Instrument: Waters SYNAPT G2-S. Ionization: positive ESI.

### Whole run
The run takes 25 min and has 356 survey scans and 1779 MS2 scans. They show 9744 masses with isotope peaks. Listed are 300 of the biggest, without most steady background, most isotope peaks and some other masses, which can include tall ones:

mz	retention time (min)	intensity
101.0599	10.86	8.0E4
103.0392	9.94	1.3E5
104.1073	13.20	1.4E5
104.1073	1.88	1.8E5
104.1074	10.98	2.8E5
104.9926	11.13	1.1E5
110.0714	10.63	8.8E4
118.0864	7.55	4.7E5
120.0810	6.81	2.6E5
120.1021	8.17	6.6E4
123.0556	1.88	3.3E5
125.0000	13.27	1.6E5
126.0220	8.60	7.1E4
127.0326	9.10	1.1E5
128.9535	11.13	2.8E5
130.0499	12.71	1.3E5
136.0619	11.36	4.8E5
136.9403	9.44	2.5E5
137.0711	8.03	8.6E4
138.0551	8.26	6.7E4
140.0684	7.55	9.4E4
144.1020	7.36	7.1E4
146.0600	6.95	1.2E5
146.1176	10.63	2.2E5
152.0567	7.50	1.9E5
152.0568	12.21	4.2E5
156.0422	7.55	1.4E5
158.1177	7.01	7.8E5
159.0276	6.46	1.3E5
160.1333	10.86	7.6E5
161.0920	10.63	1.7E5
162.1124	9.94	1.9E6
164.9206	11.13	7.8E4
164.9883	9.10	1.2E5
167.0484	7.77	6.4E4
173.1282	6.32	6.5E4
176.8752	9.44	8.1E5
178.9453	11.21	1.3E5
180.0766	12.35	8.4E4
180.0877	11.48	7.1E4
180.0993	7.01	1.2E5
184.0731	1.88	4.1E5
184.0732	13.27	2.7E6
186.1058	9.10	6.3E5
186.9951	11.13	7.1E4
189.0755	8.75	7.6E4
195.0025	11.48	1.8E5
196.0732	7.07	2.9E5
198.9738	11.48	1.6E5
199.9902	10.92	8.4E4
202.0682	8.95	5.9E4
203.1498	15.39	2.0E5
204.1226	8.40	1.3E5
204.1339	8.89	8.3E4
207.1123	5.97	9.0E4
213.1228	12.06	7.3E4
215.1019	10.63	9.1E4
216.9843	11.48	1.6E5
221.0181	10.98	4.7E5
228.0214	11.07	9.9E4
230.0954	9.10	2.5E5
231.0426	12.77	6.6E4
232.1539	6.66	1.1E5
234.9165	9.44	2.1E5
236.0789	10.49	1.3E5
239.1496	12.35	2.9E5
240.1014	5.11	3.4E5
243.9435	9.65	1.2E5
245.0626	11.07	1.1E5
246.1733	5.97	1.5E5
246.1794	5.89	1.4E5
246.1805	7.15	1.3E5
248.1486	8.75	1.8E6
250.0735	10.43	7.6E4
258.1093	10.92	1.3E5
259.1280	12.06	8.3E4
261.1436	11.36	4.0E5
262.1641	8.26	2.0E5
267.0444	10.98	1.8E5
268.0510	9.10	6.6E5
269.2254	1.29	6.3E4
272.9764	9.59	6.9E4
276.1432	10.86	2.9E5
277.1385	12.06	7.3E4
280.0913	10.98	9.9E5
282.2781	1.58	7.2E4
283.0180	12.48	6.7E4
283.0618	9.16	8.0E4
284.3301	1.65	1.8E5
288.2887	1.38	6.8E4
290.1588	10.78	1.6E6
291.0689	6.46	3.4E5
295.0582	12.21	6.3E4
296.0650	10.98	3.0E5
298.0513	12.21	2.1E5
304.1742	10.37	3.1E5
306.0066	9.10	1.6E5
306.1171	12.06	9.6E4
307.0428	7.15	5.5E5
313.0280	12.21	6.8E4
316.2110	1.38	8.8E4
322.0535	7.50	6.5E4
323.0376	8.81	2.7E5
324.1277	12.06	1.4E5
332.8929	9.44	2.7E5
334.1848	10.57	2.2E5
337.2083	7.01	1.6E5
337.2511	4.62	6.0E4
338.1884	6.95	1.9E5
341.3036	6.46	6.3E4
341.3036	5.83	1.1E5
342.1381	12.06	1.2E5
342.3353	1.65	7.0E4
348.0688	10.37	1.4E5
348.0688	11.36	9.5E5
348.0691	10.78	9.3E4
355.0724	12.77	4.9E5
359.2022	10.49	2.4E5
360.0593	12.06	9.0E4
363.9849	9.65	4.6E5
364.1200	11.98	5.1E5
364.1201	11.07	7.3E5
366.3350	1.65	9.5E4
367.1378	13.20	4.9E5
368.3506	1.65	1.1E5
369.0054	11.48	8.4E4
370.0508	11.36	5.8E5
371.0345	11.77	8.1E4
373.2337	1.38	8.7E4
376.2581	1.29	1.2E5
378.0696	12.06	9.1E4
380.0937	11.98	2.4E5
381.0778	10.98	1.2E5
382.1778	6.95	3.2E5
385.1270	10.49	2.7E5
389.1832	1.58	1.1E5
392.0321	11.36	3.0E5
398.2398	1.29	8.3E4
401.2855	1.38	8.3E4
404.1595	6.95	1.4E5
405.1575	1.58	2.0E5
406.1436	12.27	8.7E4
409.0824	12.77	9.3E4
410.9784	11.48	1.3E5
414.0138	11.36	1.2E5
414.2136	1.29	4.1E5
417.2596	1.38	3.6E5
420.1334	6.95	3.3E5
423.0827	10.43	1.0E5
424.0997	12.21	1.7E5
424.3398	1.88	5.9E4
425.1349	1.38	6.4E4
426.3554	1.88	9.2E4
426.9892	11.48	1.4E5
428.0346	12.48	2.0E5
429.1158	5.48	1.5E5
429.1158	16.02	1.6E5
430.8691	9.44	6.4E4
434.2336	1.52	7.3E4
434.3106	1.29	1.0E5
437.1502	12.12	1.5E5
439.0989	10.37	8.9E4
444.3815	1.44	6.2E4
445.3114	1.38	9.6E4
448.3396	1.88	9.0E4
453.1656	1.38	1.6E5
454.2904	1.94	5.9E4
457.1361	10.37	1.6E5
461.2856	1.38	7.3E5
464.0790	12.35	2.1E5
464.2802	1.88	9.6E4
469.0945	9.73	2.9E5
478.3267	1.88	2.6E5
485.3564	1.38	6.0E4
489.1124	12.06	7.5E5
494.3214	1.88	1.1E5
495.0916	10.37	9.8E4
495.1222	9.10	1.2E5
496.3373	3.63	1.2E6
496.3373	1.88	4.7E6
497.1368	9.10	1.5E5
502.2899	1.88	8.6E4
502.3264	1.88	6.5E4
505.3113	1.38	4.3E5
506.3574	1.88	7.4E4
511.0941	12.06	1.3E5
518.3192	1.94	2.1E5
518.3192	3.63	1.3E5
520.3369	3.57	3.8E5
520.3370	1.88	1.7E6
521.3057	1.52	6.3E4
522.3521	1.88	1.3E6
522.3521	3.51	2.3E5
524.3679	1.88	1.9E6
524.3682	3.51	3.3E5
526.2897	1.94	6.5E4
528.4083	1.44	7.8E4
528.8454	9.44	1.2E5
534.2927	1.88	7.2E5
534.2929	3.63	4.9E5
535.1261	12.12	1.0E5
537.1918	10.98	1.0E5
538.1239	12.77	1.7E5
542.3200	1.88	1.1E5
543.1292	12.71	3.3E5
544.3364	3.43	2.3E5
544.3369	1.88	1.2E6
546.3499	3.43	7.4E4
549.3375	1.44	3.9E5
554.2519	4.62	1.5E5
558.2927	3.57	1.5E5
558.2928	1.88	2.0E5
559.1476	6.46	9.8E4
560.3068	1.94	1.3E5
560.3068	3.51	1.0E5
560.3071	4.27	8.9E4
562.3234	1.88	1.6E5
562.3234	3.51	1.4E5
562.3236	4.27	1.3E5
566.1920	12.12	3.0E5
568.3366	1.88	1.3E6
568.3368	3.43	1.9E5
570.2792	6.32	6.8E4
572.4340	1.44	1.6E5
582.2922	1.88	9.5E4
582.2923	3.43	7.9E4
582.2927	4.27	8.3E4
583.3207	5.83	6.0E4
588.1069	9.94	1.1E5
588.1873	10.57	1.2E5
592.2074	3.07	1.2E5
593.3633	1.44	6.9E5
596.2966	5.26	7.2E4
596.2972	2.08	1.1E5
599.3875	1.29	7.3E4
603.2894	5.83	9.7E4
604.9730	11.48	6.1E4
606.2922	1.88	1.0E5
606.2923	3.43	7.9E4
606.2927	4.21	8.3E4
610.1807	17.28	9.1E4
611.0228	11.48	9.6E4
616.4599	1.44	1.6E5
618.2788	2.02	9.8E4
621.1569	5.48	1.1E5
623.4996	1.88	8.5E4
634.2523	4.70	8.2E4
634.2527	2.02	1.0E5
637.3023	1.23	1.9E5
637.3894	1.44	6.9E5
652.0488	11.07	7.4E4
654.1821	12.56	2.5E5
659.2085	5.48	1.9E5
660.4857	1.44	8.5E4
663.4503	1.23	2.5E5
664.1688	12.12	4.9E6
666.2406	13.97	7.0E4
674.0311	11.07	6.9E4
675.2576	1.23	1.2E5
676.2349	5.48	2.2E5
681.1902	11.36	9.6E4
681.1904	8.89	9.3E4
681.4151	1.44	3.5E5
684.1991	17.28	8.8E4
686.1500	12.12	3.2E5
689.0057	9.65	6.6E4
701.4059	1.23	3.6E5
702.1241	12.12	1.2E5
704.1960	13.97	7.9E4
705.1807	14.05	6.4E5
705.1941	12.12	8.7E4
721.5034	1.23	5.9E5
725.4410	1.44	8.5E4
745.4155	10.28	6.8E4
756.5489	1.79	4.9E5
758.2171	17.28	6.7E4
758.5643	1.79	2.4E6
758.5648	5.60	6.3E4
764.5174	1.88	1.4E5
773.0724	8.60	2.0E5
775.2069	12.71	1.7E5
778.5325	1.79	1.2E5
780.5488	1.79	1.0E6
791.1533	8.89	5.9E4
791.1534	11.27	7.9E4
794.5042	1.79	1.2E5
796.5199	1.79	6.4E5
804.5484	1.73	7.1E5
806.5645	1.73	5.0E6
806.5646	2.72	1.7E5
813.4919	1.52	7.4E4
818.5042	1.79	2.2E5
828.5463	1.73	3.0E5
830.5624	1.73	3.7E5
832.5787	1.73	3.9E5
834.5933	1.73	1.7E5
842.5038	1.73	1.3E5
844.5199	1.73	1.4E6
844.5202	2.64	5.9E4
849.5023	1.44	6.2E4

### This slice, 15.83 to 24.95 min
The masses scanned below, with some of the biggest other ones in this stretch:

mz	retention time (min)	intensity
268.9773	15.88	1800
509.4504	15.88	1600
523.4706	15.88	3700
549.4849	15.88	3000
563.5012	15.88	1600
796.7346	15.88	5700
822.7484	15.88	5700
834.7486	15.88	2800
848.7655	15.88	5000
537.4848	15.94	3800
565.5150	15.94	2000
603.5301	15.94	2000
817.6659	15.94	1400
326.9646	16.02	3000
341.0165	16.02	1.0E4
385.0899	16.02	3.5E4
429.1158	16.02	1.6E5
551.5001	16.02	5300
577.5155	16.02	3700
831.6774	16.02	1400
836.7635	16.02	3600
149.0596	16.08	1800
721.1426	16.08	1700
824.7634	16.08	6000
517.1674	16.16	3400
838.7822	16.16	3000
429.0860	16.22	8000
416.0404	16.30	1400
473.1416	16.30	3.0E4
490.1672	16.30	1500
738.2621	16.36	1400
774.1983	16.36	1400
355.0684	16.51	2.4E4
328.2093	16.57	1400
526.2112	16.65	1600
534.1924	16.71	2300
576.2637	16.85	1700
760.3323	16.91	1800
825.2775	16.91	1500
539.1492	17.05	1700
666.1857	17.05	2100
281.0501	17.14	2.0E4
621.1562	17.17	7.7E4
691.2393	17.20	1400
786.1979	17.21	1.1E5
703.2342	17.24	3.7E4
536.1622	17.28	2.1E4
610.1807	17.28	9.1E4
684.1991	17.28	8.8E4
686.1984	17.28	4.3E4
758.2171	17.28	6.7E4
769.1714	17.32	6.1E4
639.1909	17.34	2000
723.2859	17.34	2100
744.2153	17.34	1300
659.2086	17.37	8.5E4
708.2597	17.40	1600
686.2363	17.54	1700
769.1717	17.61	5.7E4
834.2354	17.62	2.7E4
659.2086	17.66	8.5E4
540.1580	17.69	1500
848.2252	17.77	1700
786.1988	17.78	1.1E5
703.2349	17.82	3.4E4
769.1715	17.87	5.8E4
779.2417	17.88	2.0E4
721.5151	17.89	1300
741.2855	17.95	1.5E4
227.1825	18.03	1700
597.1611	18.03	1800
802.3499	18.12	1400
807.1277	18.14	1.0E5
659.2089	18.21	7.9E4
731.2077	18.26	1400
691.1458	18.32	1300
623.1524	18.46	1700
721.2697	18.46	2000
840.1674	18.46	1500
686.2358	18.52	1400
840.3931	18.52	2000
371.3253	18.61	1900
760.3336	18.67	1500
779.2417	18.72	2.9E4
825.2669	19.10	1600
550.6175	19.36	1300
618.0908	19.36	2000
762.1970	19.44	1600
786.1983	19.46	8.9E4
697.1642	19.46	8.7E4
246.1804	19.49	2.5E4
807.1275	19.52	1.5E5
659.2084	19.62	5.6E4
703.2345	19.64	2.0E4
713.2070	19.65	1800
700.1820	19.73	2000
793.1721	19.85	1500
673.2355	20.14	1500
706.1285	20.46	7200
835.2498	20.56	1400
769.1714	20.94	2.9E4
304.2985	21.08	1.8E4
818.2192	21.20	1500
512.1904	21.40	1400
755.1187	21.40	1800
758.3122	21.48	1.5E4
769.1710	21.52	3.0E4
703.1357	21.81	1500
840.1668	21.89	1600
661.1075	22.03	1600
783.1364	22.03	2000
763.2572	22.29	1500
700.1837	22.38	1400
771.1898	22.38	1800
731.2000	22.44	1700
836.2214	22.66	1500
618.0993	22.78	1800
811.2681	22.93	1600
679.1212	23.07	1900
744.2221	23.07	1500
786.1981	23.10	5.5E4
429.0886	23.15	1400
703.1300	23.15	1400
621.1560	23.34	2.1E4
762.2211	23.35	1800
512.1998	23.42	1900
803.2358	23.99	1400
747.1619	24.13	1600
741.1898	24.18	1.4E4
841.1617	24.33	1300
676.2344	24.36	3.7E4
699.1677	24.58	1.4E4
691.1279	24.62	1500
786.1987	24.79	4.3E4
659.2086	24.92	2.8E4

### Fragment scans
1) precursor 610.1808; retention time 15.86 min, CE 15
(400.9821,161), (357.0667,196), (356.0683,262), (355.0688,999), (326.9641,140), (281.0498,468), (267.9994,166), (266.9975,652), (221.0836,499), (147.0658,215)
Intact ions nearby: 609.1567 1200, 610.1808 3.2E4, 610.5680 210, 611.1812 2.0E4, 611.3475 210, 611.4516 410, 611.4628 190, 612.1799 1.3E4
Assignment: By mass alone: 147.0658 C6H11O4+. No confident formula. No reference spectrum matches.

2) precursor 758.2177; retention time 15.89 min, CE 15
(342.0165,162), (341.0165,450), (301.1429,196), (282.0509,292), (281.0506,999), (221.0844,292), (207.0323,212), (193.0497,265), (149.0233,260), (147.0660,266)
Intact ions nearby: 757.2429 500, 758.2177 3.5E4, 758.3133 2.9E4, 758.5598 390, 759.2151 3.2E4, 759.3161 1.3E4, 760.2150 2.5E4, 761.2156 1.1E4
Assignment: No confident formula. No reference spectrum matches.

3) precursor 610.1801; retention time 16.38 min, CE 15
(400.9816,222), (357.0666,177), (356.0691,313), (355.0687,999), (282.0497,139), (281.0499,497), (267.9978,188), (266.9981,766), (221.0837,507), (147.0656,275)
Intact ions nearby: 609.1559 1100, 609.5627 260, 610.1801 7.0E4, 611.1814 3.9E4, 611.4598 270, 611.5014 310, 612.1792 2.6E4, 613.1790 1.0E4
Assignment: By mass alone: 147.0656 C6H11O4+. No confident formula. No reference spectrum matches.

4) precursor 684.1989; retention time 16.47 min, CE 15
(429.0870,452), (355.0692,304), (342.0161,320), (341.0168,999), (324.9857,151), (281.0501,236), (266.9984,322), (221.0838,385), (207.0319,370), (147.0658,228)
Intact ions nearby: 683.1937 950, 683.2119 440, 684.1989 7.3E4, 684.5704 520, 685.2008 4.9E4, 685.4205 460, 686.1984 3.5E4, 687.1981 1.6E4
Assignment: By mass alone: 147.0658 C6H11O4+. No confident formula. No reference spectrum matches.

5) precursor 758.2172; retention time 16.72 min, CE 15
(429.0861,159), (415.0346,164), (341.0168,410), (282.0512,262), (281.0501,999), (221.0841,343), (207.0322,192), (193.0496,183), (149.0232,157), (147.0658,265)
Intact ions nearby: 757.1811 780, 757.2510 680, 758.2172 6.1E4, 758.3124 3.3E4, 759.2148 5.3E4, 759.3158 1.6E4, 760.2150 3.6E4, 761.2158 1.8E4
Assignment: By mass alone: 147.0658 C6H11O4+. No confident formula. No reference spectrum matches.

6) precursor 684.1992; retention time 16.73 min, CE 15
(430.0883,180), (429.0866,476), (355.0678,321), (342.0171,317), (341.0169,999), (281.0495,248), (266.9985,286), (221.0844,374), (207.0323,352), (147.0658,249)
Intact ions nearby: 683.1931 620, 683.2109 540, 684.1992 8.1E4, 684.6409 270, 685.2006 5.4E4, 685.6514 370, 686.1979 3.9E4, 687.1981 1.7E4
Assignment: By mass alone: 147.0658 C6H11O4+. No confident formula. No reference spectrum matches.

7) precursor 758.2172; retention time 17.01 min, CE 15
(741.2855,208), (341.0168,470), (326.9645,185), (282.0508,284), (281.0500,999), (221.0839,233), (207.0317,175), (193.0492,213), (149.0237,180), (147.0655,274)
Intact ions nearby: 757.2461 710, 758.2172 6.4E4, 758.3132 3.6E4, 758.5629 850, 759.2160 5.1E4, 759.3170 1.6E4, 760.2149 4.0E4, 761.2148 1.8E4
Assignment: By mass alone: 147.0655 C6H11O4+. No confident formula. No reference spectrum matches.

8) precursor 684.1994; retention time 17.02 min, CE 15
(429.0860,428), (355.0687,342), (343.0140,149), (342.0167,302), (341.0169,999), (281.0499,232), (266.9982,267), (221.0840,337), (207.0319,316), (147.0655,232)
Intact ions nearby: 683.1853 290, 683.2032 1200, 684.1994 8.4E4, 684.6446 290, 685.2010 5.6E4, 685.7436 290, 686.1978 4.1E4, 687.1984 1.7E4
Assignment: By mass alone: 147.0655 C6H11O4+. No confident formula. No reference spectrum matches.

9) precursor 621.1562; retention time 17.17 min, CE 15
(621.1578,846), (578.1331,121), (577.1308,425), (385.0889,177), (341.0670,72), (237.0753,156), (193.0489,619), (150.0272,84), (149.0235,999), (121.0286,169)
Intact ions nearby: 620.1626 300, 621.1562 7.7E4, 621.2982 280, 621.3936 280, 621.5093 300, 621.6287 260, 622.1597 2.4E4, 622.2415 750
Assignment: Tentatively O=C1OCCOCCOC(=O)c2ccc(cc2)C(=O)OCCOC(=O)c2ccc(cc2)C(=O)OCCOC(=O)c2ccc1cc2 (C32H28O13, [M+H]+).
Chance of each structure for C32H28O13 [M+H]+: O=C1OCCOCCOC(=O)c2ccc(cc2)C(=O)OCCOC(=O)c2ccc(cc2)C(=O)OCCOC(=O)c2ccc1cc2 (57%); none of these (43%)
Fragment ions: m/z 121.0286 C7H5O2+; m/z 237.0753 C12H13O5+; m/z 341.0670 C18H13O7+; m/z 621.1578 C32H29O13+ (precursor)

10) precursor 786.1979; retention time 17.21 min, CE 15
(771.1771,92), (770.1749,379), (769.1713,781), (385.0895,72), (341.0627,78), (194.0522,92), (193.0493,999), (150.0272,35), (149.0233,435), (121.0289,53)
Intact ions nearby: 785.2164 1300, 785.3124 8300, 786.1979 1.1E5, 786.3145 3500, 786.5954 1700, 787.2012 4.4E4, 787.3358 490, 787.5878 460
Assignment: Ion formula probably C40H36NO16+.
Fragment ions: m/z 121.0289 C7H5O2+

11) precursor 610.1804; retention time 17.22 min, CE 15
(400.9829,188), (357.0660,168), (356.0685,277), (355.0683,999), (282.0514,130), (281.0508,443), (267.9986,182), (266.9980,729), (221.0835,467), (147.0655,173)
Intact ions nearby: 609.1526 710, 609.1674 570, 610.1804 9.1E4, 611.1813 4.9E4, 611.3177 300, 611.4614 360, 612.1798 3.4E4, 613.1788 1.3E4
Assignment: By mass alone: 147.0655 C6H11O4+. No confident formula. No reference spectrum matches.

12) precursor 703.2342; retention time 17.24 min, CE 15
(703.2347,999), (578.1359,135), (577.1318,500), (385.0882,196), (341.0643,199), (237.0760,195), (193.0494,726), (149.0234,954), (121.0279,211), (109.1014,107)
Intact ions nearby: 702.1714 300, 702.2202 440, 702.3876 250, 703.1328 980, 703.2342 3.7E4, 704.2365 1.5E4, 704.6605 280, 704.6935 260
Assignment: By mass alone: 109.1014 C8H13+. No confident formula. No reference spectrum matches.

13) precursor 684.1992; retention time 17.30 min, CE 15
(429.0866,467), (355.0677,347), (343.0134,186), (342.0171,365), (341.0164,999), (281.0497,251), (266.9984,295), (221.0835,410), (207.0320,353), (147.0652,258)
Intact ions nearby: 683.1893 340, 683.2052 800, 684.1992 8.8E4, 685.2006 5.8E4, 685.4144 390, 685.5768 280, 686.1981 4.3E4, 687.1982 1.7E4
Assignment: By mass alone: 147.0652 C6H11O4+. No confident formula. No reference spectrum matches.

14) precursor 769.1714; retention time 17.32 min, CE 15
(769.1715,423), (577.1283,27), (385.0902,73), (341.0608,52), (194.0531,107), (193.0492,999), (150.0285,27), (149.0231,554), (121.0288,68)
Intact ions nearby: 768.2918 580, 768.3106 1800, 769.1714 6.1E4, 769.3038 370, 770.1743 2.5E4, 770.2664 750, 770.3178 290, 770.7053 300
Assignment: Tentatively O=C1OCCOC(=O)c2ccc(cc2)C(=O)OCCOC(=O)c2ccc(cc2)C(=O)OCCOC(=O)c2ccc(cc2)C(=O)OCCOC(=O)c2ccc1cc2 (C40H32O16, [M+H]+).
Chance of each structure for C40H32O16 [M+H]+: O=C1OCCOC(=O)c2ccc(cc2)C(=O)OCCOC(=O)c2ccc(cc2)C(=O)OCCOC(=O)c2ccc(cc2)C(=O)OCCOC(=O)c2ccc1cc2 (54%); none of these (46%)
Fragment ions: m/z 121.0288 C7H5O2+; m/z 769.1715 C40H33O16+ (precursor)

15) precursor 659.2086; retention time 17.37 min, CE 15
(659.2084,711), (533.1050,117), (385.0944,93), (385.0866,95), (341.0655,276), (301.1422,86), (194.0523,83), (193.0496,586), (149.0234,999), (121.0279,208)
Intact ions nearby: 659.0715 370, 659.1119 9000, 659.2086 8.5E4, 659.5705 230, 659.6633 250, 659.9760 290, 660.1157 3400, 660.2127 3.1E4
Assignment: Level 4: C30H31ClF3N8O4+.
Fragment ions: m/z 533.1050 C22H17ClF3N8O3+ (C8H14O lost); m/z 659.2084 C30H31ClF3N8O4+ (precursor)

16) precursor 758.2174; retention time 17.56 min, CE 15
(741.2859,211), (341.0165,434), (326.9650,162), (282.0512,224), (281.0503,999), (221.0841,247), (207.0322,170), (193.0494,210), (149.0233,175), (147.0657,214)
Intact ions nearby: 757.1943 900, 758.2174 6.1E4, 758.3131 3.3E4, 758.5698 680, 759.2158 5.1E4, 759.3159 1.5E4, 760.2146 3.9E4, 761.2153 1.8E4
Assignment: By mass alone: 147.0657 C6H11O4+. No confident formula. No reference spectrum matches.

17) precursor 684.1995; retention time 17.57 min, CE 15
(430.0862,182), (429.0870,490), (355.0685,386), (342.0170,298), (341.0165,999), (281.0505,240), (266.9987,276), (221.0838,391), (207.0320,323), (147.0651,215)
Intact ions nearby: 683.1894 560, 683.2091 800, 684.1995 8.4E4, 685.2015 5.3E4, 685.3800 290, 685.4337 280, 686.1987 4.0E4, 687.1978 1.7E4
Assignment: By mass alone: 147.0651 C6H11O4+. No confident formula. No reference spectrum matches.

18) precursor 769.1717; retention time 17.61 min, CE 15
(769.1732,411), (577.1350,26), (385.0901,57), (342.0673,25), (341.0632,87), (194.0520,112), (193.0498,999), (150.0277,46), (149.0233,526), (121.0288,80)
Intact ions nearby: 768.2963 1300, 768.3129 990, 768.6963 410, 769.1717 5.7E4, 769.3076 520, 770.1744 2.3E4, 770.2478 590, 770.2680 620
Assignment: Tentatively O=C1OCCOC(=O)c2ccc(cc2)C(=O)OCCOC(=O)c2ccc(cc2)C(=O)OCCOC(=O)c2ccc(cc2)C(=O)OCCOC(=O)c2ccc1cc2 (C40H32O16, [M+H]+).
Chance of each structure for C40H32O16 [M+H]+: O=C1OCCOC(=O)c2ccc(cc2)C(=O)OCCOC(=O)c2ccc(cc2)C(=O)OCCOC(=O)c2ccc(cc2)C(=O)OCCOC(=O)c2ccc1cc2 (54%); none of these (46%)
Fragment ions: m/z 121.0288 C7H5O2+; m/z 769.1732 C40H33O16+ (precursor)

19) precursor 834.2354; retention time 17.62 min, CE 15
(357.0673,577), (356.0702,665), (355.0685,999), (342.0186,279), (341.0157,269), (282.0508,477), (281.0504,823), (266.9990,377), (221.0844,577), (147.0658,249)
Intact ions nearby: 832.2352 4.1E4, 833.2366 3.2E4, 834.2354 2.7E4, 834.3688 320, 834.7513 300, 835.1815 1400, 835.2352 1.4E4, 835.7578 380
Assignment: By mass alone: 147.0658 C6H11O4+. No confident formula. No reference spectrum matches.

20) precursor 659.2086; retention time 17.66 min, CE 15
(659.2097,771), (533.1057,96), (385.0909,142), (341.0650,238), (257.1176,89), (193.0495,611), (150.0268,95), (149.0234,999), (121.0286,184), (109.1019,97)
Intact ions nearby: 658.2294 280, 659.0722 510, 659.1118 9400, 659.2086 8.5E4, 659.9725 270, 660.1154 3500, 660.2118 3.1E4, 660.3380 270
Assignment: No confident formula. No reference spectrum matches.

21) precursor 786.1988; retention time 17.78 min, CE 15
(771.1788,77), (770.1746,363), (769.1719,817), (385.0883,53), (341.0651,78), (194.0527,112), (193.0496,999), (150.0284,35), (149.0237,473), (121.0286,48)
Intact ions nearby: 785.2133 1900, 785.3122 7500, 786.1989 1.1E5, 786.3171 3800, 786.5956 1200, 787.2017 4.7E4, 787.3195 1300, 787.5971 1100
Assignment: Ion formula probably C40H36NO16+.
Fragment ions: m/z 121.0286 C7H5O2+; m/z 341.0651 C18H13O7+

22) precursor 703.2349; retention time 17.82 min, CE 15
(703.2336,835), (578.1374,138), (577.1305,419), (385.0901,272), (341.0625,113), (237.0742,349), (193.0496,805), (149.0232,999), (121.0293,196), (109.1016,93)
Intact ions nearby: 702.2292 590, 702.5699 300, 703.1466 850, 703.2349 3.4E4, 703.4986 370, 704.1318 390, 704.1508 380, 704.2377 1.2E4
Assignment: By mass alone: 109.1016 C8H13+. No confident formula. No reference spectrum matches.

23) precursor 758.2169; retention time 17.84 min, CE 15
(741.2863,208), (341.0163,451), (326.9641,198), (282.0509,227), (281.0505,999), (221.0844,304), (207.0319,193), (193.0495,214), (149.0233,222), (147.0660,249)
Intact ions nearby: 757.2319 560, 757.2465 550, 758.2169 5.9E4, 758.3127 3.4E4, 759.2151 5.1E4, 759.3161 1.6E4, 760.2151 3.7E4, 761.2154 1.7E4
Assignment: No confident formula. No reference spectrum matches.

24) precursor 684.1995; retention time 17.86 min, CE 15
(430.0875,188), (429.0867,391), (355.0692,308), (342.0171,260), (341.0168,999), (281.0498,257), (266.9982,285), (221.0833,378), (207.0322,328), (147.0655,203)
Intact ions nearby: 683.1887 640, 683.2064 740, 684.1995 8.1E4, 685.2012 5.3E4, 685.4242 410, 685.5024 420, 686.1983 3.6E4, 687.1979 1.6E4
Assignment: By mass alone: 147.0655 C6H11O4+. No confident formula. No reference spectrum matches.

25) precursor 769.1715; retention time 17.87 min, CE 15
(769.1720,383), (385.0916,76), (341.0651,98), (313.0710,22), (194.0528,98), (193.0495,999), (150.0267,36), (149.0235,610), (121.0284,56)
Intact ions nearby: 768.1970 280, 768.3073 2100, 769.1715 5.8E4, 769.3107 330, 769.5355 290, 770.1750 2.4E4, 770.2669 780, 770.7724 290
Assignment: Tentatively O=C1OCCOC(=O)c2ccc(cc2)C(=O)OCCOC(=O)c2ccc(cc2)C(=O)OCCOC(=O)c2ccc(cc2)C(=O)OCCOC(=O)c2ccc1cc2 (C40H32O16, [M+H]+).
Chance of each structure for C40H32O16 [M+H]+: O=C1OCCOC(=O)c2ccc(cc2)C(=O)OCCOC(=O)c2ccc(cc2)C(=O)OCCOC(=O)c2ccc(cc2)C(=O)OCCOC(=O)c2ccc1cc2 (54%); none of these (46%)
Fragment ions: m/z 121.0284 C7H5O2+; m/z 341.0651 C18H13O7+; m/z 385.0916 C20H17O8+; m/z 769.1720 C40H33O16+ (precursor)

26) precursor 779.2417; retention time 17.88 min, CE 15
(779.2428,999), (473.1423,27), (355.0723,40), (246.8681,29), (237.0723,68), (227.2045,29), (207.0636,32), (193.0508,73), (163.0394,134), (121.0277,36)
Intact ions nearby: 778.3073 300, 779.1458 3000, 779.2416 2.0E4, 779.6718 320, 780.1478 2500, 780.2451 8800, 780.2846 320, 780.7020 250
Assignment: No confident formula. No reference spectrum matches.

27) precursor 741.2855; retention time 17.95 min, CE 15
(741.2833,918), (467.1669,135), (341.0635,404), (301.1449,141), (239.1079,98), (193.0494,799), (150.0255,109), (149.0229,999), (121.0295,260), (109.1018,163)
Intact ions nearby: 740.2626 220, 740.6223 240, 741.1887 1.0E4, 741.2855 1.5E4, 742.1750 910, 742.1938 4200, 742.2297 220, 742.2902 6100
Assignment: By mass alone: 109.1018 C8H13+. No confident formula. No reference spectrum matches. The spectrum may be mixed.

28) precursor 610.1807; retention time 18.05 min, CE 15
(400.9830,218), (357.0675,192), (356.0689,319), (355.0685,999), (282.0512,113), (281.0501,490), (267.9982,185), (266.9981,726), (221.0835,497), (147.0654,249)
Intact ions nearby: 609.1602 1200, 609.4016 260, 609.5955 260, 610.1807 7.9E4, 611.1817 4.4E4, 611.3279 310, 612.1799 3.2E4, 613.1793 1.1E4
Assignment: By mass alone: 147.0654 C6H11O4+. No confident formula. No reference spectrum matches.

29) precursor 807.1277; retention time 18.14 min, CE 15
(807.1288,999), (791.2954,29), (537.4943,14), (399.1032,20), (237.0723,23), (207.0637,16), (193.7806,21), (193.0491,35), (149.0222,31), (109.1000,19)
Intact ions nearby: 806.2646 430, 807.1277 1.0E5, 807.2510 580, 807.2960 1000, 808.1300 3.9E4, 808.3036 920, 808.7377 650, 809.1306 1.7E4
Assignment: Ion formula probably C40H32KO16+. Another ion of the same compound would help confirm this.

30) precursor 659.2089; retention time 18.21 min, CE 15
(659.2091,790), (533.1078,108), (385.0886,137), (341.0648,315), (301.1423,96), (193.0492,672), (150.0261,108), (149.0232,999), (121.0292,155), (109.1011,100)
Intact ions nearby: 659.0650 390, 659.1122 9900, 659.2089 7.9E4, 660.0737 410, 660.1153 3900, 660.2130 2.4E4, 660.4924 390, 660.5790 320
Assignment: By mass alone: 109.1011 C8H13+. No confident formula. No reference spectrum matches.

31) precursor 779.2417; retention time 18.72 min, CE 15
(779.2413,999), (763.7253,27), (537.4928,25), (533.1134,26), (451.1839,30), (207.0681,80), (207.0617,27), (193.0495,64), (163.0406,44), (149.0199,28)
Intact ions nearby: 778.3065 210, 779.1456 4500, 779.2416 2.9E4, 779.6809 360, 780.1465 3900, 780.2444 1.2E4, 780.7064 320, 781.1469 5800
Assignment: No confident formula. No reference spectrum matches.

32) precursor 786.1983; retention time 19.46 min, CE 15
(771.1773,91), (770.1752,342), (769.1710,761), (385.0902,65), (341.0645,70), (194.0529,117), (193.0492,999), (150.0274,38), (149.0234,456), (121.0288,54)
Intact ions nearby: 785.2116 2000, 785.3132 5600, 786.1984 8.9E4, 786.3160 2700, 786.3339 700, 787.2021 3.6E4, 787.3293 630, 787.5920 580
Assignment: Tentatively O=C1OCCOC(=O)c2ccc(cc2)C(=O)OCCOC(=O)c2ccc(cc2)C(=O)OCCOC(=O)c2ccc(cc2)C(=O)OCCOC(=O)c2ccc1cc2 (C40H32O16, [M+NH4]+).
Chance of each structure for C40H32O16 [M+NH4]+: O=C1OCCOC(=O)c2ccc(cc2)C(=O)OCCOC(=O)c2ccc(cc2)C(=O)OCCOC(=O)c2ccc(cc2)C(=O)OCCOC(=O)c2ccc1cc2 (53%); none of these (47%)
Fragment ions: m/z 121.0288 C7H5O2+

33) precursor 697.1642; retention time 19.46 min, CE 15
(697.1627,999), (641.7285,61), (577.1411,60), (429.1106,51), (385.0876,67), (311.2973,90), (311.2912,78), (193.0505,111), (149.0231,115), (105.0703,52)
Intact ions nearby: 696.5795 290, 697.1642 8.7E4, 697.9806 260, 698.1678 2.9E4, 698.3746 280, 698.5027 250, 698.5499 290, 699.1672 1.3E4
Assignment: By mass alone: 105.0703 C8H9+. No confident formula. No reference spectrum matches.

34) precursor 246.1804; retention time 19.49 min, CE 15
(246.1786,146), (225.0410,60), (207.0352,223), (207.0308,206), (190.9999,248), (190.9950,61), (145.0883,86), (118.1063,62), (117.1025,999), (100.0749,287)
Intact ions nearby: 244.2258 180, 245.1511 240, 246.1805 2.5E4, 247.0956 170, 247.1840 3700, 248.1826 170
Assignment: By mass alone: 117.1025 C5H13N2O+. No confident formula. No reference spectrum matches.

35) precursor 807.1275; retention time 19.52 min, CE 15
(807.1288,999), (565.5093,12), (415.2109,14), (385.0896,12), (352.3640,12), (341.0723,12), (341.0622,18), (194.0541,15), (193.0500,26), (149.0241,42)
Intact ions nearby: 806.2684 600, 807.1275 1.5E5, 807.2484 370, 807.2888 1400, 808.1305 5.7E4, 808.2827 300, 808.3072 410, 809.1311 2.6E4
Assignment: Ion formula probably C40H32KO16+. Another ion of the same compound would help confirm this.

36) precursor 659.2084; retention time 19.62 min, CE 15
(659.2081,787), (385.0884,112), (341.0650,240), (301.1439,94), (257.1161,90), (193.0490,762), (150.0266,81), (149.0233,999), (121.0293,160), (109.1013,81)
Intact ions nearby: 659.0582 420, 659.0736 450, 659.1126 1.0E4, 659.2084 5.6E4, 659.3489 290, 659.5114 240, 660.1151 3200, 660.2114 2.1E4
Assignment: By mass alone: 109.1013 C8H13+. No confident formula. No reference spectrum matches.

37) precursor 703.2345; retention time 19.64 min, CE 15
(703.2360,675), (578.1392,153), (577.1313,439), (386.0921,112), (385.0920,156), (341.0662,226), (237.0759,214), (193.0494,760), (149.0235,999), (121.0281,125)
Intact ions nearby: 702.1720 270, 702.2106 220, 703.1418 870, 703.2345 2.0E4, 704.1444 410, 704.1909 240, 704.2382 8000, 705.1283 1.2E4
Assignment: By mass alone: 121.0281 C7H5O2+. No confident formula. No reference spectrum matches.

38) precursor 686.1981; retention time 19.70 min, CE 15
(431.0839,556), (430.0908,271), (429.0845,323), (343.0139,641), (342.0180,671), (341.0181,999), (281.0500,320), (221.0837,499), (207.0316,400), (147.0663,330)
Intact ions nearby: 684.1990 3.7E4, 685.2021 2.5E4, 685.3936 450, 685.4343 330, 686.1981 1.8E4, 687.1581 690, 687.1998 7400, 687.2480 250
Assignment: By mass alone: 147.0663 C7H7N4+. No confident formula. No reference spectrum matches.

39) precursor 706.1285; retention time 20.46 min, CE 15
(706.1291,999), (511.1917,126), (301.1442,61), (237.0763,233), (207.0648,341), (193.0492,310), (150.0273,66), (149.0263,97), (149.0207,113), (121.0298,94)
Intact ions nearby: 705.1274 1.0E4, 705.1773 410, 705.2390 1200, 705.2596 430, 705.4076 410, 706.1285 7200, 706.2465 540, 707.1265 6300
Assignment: No confident formula. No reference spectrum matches.

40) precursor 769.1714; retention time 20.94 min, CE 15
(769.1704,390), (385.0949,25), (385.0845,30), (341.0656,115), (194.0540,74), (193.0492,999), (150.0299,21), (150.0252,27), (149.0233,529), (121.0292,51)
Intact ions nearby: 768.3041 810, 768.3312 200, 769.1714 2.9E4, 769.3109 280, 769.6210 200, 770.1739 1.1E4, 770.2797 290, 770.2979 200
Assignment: Tentatively O=C1OCCOC(=O)c2ccc(cc2)C(=O)OCCOC(=O)c2ccc(cc2)C(=O)OCCOC(=O)c2ccc(cc2)C(=O)OCCOC(=O)c2ccc1cc2 (C40H32O16, [M+H]+).
Chance of each structure for C40H32O16 [M+H]+: O=C1OCCOC(=O)c2ccc(cc2)C(=O)OCCOC(=O)c2ccc(cc2)C(=O)OCCOC(=O)c2ccc(cc2)C(=O)OCCOC(=O)c2ccc1cc2 (54%); none of these (46%)
Fragment ions: m/z 121.0292 C7H5O2+; m/z 341.0656 C18H13O7+; m/z 769.1704 C40H33O16+ (precursor)

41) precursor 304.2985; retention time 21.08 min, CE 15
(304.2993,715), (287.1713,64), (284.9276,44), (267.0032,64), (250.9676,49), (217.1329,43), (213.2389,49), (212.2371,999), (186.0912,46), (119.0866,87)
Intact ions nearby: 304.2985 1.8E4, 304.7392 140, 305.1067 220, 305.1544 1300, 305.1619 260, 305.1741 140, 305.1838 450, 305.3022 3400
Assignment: Composition C21H38N+; not identified further.
Fragment ions: m/z 119.0866 C9H11+ (C12H27N lost); m/z 212.2371 C14H30N+ (C7H8 lost); m/z 304.2993 C21H38N+ (precursor)

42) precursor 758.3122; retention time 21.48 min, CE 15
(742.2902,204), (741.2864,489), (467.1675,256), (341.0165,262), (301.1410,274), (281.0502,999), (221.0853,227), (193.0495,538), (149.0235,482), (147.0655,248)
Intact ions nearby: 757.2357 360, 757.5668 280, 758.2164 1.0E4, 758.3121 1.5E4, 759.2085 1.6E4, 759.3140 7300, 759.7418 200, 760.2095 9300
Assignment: By mass alone: 147.0655 C6H11O4+. No confident formula. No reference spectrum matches.

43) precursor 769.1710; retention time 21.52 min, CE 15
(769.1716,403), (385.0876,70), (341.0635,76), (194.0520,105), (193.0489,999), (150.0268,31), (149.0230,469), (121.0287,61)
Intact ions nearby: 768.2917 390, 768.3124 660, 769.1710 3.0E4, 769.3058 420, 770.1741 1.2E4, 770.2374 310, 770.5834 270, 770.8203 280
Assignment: Tentatively O=C1OCCOC(=O)c2ccc(cc2)C(=O)OCCOC(=O)c2ccc(cc2)C(=O)OCCOC(=O)c2ccc(cc2)C(=O)OCCOC(=O)c2ccc1cc2 (C40H32O16, [M+H]+).
Chance of each structure for C40H32O16 [M+H]+: O=C1OCCOC(=O)c2ccc(cc2)C(=O)OCCOC(=O)c2ccc(cc2)C(=O)OCCOC(=O)c2ccc(cc2)C(=O)OCCOC(=O)c2ccc1cc2 (54%); none of these (46%)
Fragment ions: m/z 121.0287 C7H5O2+; m/z 769.1716 C40H33O16+ (precursor)

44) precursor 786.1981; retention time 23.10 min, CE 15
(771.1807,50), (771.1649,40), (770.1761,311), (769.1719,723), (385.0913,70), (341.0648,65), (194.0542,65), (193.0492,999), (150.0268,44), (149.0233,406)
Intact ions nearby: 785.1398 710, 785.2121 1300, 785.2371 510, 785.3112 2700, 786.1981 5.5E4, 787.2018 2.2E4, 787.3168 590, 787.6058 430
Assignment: Tentatively O=C1OCCOC(=O)c2ccc(cc2)C(=O)OCCOC(=O)c2ccc(cc2)C(=O)OCCOC(=O)c2ccc(cc2)C(=O)OCCOC(=O)c2ccc1cc2 (C40H32O16, [M+NH4]+).
Chance of each structure for C40H32O16 [M+NH4]+: O=C1OCCOC(=O)c2ccc(cc2)C(=O)OCCOC(=O)c2ccc(cc2)C(=O)OCCOC(=O)c2ccc(cc2)C(=O)OCCOC(=O)c2ccc1cc2 (53%); none of these (47%)
Fragment ions: m/z 385.0913 C20H17O8+

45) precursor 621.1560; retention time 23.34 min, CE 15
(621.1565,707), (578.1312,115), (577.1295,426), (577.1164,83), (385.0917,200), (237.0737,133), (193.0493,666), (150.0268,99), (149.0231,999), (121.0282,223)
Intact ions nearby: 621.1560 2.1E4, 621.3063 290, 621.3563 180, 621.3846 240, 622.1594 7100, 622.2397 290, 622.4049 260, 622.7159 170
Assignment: By mass alone: 121.0282 C7H5O2+. No confident formula. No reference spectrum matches.

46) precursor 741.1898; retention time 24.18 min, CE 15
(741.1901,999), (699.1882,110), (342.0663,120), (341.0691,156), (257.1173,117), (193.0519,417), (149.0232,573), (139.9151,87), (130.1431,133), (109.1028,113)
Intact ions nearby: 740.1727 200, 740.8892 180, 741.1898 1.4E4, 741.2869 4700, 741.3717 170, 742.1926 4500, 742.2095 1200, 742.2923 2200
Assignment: No confident formula. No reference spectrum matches.

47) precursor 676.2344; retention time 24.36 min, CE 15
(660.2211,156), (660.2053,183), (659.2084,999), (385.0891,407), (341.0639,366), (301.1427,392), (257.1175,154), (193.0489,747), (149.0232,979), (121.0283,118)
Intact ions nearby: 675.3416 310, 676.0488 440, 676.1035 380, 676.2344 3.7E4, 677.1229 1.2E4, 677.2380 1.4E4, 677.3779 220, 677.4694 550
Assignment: No confident formula. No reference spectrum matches.

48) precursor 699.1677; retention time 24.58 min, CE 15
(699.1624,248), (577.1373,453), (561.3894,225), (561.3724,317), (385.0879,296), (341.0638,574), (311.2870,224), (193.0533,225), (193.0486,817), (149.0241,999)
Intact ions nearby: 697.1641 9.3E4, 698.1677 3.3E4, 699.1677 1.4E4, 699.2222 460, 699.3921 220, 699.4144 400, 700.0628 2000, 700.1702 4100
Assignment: Ion formula probably C37H31O14+.

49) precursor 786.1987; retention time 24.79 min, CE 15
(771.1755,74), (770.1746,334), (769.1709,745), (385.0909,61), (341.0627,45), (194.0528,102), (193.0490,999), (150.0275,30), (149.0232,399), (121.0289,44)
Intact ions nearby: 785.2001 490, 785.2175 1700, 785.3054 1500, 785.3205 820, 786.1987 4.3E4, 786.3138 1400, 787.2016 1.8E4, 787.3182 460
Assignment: Ion formula probably C40H36NO16+.
Fragment ions: m/z 121.0289 C7H5O2+

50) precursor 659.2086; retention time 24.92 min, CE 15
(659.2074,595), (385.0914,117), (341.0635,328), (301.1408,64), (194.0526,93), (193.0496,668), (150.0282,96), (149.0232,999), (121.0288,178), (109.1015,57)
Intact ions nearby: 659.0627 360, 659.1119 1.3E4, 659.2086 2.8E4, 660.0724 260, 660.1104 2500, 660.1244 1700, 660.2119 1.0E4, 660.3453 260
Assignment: By mass alone: 109.1015 C8H13+. No confident formula. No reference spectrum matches.

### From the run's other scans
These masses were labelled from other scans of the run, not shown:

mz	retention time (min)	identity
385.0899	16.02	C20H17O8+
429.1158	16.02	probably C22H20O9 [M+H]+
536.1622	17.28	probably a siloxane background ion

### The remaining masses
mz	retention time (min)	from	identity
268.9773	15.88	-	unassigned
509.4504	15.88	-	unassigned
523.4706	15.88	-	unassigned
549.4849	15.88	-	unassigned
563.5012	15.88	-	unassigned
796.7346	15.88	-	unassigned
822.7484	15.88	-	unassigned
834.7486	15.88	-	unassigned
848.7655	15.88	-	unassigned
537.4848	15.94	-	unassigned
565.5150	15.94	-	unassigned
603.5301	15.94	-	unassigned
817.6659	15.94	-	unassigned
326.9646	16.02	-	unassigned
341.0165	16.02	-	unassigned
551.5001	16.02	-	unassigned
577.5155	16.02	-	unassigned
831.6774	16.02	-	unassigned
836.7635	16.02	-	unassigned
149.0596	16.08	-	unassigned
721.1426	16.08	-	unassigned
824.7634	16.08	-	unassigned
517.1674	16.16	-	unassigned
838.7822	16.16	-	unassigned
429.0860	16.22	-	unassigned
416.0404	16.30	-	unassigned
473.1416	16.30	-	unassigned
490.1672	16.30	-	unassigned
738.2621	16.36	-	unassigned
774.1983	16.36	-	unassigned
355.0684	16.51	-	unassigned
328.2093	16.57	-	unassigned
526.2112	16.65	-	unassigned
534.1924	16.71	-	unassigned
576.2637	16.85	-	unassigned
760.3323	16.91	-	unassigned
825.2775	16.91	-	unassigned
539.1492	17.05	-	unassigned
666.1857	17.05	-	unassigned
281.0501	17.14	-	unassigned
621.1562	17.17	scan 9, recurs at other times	tentatively O=C1OCCOCCOC(=O)c2ccc(cc2)C(=O)OCCOC(=O)c2ccc(cc2)C(=O)OCCOC(=O)c2ccc1cc2, C32H28O13 [M+H]+, usually a lab contaminant (perhaps background, or a peak's tail)
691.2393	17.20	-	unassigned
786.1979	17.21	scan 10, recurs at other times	tentatively C40H36NO16+ (perhaps background, or a peak's tail)
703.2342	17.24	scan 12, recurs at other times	unassigned (perhaps background, or a peak's tail)
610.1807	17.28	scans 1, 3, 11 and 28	unassigned
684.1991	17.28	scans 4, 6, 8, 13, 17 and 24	unassigned
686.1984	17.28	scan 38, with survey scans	probably an isotope peak of 684.1991
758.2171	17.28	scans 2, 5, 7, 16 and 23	unassigned
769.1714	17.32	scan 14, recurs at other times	tentatively O=C1OCCOC(=O)c2ccc(cc2)C(=O)OCCOC(=O)c2ccc(cc2)C(=O)OCCOC(=O)c2ccc(cc2)C(=O)OCCOC(=O)c2ccc1cc2, C40H32O16 [M+H]+, usually a lab contaminant (perhaps background, or a peak's tail)
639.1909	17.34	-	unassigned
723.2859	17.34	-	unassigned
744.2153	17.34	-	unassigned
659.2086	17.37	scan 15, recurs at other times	C30H31ClF3N8O4+ (perhaps background, or a peak's tail)
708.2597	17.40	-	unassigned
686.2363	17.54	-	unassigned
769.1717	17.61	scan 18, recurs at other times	tentatively O=C1OCCOC(=O)c2ccc(cc2)C(=O)OCCOC(=O)c2ccc(cc2)C(=O)OCCOC(=O)c2ccc(cc2)C(=O)OCCOC(=O)c2ccc1cc2, C40H32O16 [M+H]+, usually a lab contaminant (perhaps background, or a peak's tail)
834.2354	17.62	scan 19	unassigned
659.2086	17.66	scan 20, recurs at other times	unassigned (perhaps background, or a peak's tail)
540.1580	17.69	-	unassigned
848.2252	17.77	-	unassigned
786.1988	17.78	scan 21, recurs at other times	tentatively C40H36NO16+ (perhaps background, or a peak's tail)
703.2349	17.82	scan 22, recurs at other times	unassigned (perhaps background, or a peak's tail)
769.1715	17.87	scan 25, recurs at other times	tentatively O=C1OCCOC(=O)c2ccc(cc2)C(=O)OCCOC(=O)c2ccc(cc2)C(=O)OCCOC(=O)c2ccc(cc2)C(=O)OCCOC(=O)c2ccc1cc2, C40H32O16 [M+H]+, usually a lab contaminant (perhaps background, or a peak's tail)
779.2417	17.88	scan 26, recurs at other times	unassigned (perhaps background, or a peak's tail)
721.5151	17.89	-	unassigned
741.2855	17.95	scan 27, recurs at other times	unassigned (perhaps background, or a peak's tail)
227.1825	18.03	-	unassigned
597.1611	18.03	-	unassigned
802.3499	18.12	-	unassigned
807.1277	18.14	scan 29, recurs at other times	tentatively C40H32KO16+ (perhaps background, or a peak's tail)
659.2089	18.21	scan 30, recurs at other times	unassigned (perhaps background, or a peak's tail)
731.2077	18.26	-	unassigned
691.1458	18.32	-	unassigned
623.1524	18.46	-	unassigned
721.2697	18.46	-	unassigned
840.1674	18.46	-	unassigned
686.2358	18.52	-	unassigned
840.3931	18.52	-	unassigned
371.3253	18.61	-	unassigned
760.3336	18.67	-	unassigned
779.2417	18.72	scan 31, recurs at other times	unassigned (perhaps background, or a peak's tail)
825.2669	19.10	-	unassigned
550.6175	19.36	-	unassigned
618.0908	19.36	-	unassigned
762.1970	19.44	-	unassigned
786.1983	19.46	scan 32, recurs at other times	tentatively O=C1OCCOC(=O)c2ccc(cc2)C(=O)OCCOC(=O)c2ccc(cc2)C(=O)OCCOC(=O)c2ccc(cc2)C(=O)OCCOC(=O)c2ccc1cc2, C40H32O16 [M+NH4]+, usually a lab contaminant (perhaps background, or a peak's tail)
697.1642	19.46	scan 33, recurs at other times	unassigned (perhaps background, or a peak's tail)
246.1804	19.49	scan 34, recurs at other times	unassigned (perhaps background, or a peak's tail)
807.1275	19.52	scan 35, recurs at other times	tentatively C40H32KO16+ (perhaps background, or a peak's tail)
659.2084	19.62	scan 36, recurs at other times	unassigned (perhaps background, or a peak's tail)
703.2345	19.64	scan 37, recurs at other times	unassigned (perhaps background, or a peak's tail)
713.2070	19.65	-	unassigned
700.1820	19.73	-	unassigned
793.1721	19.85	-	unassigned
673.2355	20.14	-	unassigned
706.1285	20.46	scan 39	unassigned
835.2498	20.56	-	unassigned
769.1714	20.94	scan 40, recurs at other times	tentatively O=C1OCCOC(=O)c2ccc(cc2)C(=O)OCCOC(=O)c2ccc(cc2)C(=O)OCCOC(=O)c2ccc(cc2)C(=O)OCCOC(=O)c2ccc1cc2, C40H32O16 [M+H]+, usually a lab contaminant (perhaps background, or a peak's tail)
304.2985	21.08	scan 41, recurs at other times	C21H38N+ (perhaps background, or a peak's tail)
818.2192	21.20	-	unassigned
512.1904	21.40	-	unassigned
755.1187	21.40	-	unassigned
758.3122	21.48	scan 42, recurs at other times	unassigned (perhaps background, or a peak's tail)
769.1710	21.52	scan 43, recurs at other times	tentatively O=C1OCCOC(=O)c2ccc(cc2)C(=O)OCCOC(=O)c2ccc(cc2)C(=O)OCCOC(=O)c2ccc(cc2)C(=O)OCCOC(=O)c2ccc1cc2, C40H32O16 [M+H]+, usually a lab contaminant (perhaps background, or a peak's tail)
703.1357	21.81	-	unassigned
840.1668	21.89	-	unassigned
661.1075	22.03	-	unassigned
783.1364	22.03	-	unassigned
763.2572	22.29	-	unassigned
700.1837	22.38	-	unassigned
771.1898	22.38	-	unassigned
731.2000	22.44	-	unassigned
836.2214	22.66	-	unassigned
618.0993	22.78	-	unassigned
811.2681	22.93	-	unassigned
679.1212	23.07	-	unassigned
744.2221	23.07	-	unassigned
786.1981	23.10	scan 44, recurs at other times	tentatively O=C1OCCOC(=O)c2ccc(cc2)C(=O)OCCOC(=O)c2ccc(cc2)C(=O)OCCOC(=O)c2ccc(cc2)C(=O)OCCOC(=O)c2ccc1cc2, C40H32O16 [M+NH4]+, usually a lab contaminant (perhaps background, or a peak's tail)
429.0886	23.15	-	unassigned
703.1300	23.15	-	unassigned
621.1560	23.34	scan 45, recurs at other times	unassigned (perhaps background, or a peak's tail)
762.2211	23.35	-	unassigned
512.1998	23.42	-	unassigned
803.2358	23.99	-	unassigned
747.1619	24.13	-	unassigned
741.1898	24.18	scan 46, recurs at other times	unassigned (perhaps background, or a peak's tail)
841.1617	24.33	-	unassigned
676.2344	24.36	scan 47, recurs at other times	unassigned (perhaps background, or a peak's tail)
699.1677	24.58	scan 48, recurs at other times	tentatively C37H31O14+ (perhaps background, or a peak's tail)
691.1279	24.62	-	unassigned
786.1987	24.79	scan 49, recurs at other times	tentatively C40H36NO16+ (perhaps background, or a peak's tail)
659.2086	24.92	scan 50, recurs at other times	unassigned (perhaps background, or a peak's tail)